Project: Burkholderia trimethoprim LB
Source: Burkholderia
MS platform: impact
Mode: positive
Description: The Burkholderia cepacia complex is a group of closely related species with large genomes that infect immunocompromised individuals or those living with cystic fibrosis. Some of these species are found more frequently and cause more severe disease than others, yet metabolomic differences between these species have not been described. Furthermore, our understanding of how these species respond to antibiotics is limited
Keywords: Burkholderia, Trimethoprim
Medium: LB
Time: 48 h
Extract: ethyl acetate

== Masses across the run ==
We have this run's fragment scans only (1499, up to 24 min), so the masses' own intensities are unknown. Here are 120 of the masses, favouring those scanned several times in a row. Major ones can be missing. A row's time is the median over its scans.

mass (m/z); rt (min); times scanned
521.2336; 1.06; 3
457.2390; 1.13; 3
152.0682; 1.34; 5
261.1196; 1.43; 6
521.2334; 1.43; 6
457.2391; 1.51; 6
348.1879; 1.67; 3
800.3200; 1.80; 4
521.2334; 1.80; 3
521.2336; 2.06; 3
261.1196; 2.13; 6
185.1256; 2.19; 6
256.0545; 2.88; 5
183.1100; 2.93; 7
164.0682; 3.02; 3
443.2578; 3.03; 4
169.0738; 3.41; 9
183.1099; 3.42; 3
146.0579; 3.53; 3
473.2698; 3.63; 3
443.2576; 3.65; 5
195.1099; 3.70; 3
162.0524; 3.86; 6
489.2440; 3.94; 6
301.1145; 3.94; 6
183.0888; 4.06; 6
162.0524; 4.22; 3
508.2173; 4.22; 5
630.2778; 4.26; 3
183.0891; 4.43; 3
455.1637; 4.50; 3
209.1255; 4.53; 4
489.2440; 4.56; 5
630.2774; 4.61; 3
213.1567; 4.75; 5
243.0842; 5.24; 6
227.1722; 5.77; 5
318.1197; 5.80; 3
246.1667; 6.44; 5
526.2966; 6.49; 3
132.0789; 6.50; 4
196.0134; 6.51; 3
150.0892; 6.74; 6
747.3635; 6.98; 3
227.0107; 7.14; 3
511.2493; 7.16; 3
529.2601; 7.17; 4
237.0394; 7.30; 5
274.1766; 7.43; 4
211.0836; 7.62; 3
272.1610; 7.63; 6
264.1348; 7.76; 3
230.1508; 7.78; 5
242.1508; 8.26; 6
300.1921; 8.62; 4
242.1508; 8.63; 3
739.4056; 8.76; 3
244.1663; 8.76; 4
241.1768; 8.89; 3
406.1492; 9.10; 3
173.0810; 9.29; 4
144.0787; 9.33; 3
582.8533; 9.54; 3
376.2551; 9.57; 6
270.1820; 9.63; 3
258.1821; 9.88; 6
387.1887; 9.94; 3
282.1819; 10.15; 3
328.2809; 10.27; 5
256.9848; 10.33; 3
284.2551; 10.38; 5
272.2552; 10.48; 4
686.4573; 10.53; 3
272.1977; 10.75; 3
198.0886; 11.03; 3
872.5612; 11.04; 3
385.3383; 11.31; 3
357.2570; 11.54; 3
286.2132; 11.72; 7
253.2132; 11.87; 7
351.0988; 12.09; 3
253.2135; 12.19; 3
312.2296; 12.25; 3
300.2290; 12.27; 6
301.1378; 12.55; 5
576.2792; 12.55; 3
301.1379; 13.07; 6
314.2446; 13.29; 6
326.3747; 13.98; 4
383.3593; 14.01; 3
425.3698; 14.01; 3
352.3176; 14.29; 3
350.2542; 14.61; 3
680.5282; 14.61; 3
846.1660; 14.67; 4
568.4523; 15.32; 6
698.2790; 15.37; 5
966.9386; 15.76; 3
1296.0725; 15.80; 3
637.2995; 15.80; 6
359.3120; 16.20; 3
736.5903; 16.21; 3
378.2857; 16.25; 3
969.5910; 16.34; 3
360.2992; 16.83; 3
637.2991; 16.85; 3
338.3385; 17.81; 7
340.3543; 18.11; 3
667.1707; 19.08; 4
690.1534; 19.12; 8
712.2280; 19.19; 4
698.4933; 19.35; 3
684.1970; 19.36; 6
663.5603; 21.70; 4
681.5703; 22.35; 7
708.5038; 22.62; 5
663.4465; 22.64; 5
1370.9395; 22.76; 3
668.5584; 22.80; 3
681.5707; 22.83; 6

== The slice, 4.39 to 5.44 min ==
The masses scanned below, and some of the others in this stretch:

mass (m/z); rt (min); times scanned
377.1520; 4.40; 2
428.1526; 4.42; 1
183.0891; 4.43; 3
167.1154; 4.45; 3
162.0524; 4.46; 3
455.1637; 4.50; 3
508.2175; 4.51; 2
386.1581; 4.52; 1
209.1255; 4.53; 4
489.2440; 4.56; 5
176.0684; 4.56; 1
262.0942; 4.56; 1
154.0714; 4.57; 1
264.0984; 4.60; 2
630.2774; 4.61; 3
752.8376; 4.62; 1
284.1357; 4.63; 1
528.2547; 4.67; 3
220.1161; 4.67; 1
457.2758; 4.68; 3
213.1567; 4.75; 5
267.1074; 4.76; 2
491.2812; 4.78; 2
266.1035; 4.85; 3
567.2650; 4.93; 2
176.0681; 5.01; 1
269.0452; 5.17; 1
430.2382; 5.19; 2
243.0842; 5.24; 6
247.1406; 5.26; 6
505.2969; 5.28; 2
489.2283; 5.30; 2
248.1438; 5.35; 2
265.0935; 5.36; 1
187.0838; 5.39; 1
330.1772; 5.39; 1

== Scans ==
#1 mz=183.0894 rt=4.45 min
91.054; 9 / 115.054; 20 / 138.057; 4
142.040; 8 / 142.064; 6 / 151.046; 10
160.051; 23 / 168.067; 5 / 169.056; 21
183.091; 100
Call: C12H10N2, seen as [M+H]+; assigned to Harman, Cc1nccc2c1[nH]c1ccccc12.

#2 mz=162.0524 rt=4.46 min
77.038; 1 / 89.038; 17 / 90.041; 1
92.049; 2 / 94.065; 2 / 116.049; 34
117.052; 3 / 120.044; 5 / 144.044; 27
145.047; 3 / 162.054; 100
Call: Low-mass fragments fit 92.049 C6H6N+.

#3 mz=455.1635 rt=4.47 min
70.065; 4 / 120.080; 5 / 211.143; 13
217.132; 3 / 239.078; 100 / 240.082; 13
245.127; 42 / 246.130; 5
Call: Tentative composition C24H24N4NaO4+. Confidence 0.58.
Peaks: m/z 120.080 C8H10N+

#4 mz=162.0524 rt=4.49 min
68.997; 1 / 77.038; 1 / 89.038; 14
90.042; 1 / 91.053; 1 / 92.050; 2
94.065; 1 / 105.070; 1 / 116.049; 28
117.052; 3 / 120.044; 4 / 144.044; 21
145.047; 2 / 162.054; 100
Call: Low-mass fragments fit 94.065 C6H8N+, 92.050 C6H6N+.

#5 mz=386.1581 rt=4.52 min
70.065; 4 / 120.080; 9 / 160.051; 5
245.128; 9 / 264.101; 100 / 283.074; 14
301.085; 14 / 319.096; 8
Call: Ranked ion formulas (unconfirmed): C19H25NNaO6+, score 0.10.

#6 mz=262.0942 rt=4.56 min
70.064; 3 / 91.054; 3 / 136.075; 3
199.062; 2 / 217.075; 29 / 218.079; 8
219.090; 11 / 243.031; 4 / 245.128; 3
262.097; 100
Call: C16H12N3O+; most likely C16H11N3O as [M+H]+. No structure assigned. Confidence 0.88.
Peaks: m/z 91.054 C7H7+ loss of C9H5N3O; m/z 217.075 C15H9N2+ loss of CH3NO; m/z 219.090 C15H11N2+ loss of HNCO; m/z 262.097 C16H12N3O+ precursor
Possible structures for C16H11N3O [M+H]+ (probability): 10H-indolo[3,2-b]quinoline-11-carboxamide, NC(=O)c1c2ccccc2nc2c1[nH]c1ccccc12 (0.49); 5-cyanobenzo[b][1]benzazepine-11-carboxamide, N#CC1=Cc2ccccc2N(C(N)=O)c2ccccc21 (0.03); other (0.48)

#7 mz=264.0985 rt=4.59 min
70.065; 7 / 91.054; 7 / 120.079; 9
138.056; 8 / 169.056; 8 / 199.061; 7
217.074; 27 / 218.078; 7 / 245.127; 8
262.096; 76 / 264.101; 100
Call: Low-mass fragments fit 138.056 C7H8NO2+, 70.065 C4H8N+.

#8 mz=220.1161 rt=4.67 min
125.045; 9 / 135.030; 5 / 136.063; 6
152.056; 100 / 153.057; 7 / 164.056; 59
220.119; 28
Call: C10H14N5O+; most likely C10H13N5O as [M+H]+. No structure assigned. Confidence 0.85.
Peaks: m/z 125.045 C4H5N4O+ loss of C6H9N; m/z 135.030 C5H3N4O+ loss of C5H11N; m/z 152.056 C5H6N5O+ loss of C5H8; m/z 164.056 C6H6N5O+ loss of C4H8; m/z 220.119 C10H14N5O+ precursor

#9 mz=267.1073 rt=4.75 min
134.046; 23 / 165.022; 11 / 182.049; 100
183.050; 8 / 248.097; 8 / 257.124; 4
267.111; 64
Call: Ranked ion formulas (unconfirmed): C11H15N4O4+, score 0.28.

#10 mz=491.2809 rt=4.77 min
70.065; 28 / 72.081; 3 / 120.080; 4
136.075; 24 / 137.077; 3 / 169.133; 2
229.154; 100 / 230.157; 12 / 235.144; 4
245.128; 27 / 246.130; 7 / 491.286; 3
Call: [M+H]+ of C25H38N4O6; a weak lead is tyrosyl-l-valyl-l-prolyl-l-leucine, CC(C)CC(NC(=O)C1CCCN1C(=O)C(NC(=O)C(N)Cc1ccc(O)cc1)C(C)C)C(=O)O or something close to it. Confidence 0.52.
Peaks: m/z 70.065 C4H8N+; m/z 120.080 C8H10N+; m/z 136.075 C8H10NO+; m/z 229.154 C11H21N2O3+; m/z 235.144 C13H19N2O2+; m/z 245.128 C14H17N2O2+; m/z 491.286 C25H39N4O6+ precursor
Possible structures for C25H38N4O6 [M+H]+ (probability): tyrosyl-l-valyl-l-prolyl-l-leucine, CC(C)CC(NC(=O)C1CCCN1C(=O)C(NC(=O)C(N)Cc1ccc(O)cc1)C(C)C)C(=O)O (0.38); CCC(C)C(NC(=O)C1CCCN1C(=O)C(NC(=O)C(N)Cc1ccc(O)cc1)C(C)C)C(=O)O (in silico) (0.04); other (0.58)

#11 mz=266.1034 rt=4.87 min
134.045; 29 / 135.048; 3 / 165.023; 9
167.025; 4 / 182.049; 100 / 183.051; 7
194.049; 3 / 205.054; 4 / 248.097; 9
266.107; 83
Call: Likely CSc1nc(NCC=C(C)CO)c2[nH]cnc2n1 (C11H15N5OS, [M+H]+). Confidence 0.73. Likely class: Imidazopyrimidines.
Peaks: m/z 134.045 C5H4N5+ loss of C6H12OS; m/z 165.023 C6H5N4S+ (piece *c1nc(SC)nc2nc[nH]c12); m/z 182.049 C6H8N5S+ (piece *Nc1nc(SC)nc2nc[nH]c12); m/z 248.097 C11H14N5S+ loss of H2O; m/z 266.107 C11H16N5OS+ precursor
Possible structures for C11H15N5OS [M+H]+ (probability): CSc1nc(NCC=C(C)CO)c2[nH]cnc2n1 (0.73); other (0.27)

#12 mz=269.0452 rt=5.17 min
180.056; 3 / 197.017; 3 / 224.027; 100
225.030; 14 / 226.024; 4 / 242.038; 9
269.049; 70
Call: Ranked ion formulas (unconfirmed): C15H10ClN2O+, score 0.31.

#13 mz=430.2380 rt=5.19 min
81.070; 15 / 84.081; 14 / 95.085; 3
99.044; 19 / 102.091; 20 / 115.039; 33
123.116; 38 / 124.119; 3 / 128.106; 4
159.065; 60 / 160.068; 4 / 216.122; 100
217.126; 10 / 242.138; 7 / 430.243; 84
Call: Likely COC(=O)CCC(=O)OCCN1C(C)(C)CC(OC(=O)CCC(=O)OC)CC1(C)C (C21H35NO8, [M+H]+). Confidence 0.78. Likely class: Carboxylic acids and derivatives.
Peaks: m/z 81.070 C6H9+; m/z 84.081 C5H10N+ tetrahydropyridinium (piperidine type); m/z 99.044 C5H7O2+; m/z 102.091 C5H12NO+; m/z 115.039 C5H7O3+ (piece *C(=O)CCC(=O)OC); m/z 123.116 C9H15+; m/z 159.065 C7H11O4+ (piece *CCOC(=O)CCC(=O)OC); m/z 216.122 C10H18NO4+; m/z 242.138 C12H20NO4+ loss of C9H16O4; m/z 430.243 C21H36NO8+ precursor
Possible structures for C21H35NO8 [M+H]+ (probability): COC(=O)CCC(=O)OCCN1C(C)(C)CC(OC(=O)CCC(=O)OC)CC1(C)C (0.78); other (0.22)

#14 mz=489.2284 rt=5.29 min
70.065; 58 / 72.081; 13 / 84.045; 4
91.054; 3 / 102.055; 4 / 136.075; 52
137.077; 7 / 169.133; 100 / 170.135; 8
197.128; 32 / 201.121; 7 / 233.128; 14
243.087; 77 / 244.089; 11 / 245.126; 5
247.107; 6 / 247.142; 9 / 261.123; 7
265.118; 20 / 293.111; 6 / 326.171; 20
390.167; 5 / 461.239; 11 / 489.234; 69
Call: Tentative composition C19H33N6O9+. This spectrum alone may not be enough to confirm it. Confidence 0.63.
Peaks: m/z 70.065 C4H8N+; m/z 72.081 C4H10N+; m/z 84.045 C4H6NO+; m/z 102.055 C4H8NO2+; m/z 136.075 C8H10NO+; m/z 169.133 C9H17N2O+; m/z 197.128 C10H17N2O2+; m/z 233.128 C13H17N2O2+; m/z 247.107 C13H15N2O3+; m/z 261.123 C14H17N2O3+; m/z 326.171 C15H24N3O5+ loss of C4H9N3O4; m/z 461.239 C18H33N6O8+ loss of CO; m/z 489.234 C19H33N6O9+ precursor

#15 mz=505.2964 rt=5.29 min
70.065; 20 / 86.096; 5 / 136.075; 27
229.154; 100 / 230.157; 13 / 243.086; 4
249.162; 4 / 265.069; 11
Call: [M+H]+ of C26H40N4O6; a weak lead is CCC(C)C(NC(=O)C1CCCN1C(=O)C(NC(=O)C(N)Cc1ccc(O)cc1)C(C)CC)C(=O)O or something close to it. Confidence 0.53.
Peaks: m/z 70.065 C4H8N+; m/z 86.096 C5H12N+; m/z 136.075 C8H10NO+; m/z 229.154 C11H21N2O3+

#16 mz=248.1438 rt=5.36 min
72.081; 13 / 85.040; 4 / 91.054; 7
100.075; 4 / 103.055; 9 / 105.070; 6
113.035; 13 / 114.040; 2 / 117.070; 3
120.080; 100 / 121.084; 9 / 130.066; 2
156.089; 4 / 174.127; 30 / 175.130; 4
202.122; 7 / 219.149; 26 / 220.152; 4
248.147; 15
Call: Ranked ion formulas (unconfirmed): C18H18N+, score 0.52. Assuming C18H18N+: fragment formulas: 120.080 C8H10N+, 105.070 C8H9+, 103.055 C8H7+, 91.054 C7H7+, 72.081 C4H10N+.

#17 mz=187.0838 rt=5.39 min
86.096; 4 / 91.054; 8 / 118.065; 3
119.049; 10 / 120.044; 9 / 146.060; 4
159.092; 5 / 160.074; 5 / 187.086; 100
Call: Tentative composition C11H11N2O+. Confidence 0.89.
Peaks: m/z 91.054 C7H7+ loss of C4H4N2O; m/z 118.065 C8H8N+ loss of C3H3NO; m/z 119.049 C8H7O+ loss of C3H4N2; m/z 120.044 C7H6NO+ loss of C4H5N; m/z 146.060 C9H8NO+ loss of C2H3N; m/z 159.092 C10H11N2+ loss of CO; m/z 187.086 C11H11N2O+ precursor

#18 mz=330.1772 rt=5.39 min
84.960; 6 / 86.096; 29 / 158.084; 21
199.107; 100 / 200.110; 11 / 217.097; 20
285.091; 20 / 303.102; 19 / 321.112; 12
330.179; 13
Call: Tentative composition C18H24N3O3+. Confidence 0.64.
Peaks: m/z 86.096 C5H12N+; m/z 199.107 C9H15N2O3+ loss of C9H9N; m/z 217.097 C12H13N2O2+ loss of C6H11NO; m/z 330.179 C18H24N3O3+ precursor

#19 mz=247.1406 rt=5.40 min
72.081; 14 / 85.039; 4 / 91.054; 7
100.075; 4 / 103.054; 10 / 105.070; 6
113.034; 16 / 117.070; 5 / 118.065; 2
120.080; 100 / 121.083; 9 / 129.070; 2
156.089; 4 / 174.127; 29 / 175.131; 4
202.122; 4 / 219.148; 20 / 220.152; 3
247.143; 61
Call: Low-mass fragments fit 91.054 C7H7+, 72.081 C4H10N+.

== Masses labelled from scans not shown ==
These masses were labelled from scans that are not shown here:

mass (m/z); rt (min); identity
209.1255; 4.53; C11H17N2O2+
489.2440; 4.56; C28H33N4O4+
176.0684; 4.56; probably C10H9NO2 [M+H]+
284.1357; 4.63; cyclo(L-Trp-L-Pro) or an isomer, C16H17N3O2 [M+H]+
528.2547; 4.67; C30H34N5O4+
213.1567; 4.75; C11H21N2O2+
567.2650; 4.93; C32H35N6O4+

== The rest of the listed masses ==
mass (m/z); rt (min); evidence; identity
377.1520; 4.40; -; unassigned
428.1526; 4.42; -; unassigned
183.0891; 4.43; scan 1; likely Harman, C12H10N2 [M+H]+
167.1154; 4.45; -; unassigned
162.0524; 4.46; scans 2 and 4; unassigned
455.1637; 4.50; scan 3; tentatively C24H24N4NaO4+
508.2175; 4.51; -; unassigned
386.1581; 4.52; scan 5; unassigned
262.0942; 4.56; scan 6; probably C16H11N3O [M+H]+
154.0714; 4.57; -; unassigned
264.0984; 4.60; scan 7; unassigned
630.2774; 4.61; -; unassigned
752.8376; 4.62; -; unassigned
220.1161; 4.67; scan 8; probably C10H13N5O [M+H]+
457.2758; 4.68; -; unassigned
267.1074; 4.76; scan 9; unassigned
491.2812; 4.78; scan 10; tentatively tyrosyl-l-valyl-l-prolyl-l-leucine or an isomer, C25H38N4O6 [M+H]+
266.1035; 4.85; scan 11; likely CSc1nc(NCC=C(C)CO)c2[nH]cnc2n1, C11H15N5OS [M+H]+
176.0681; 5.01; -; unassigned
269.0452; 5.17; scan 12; unassigned
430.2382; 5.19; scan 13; likely COC(=O)CCC(=O)OCCN1C(C)(C)CC(OC(=O)CCC(=O)OC)CC1(C)C, C21H35NO8 [M+H]+, usually a lab contaminant
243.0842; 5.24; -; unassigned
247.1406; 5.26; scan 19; unassigned
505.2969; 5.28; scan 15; tentatively CCC(C)C(NC(=O)C1CCCN1C(=O)C(NC(=O)C(N)Cc1ccc(O)cc1)C(C)CC)C(=O)O or an isomer, C26H40N4O6 [M+H]+
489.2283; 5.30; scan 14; tentatively C19H33N6O9+
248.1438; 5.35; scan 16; unassigned
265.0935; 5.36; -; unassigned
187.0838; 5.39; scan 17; tentatively C11H11N2O+
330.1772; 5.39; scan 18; tentatively C18H24N3O3+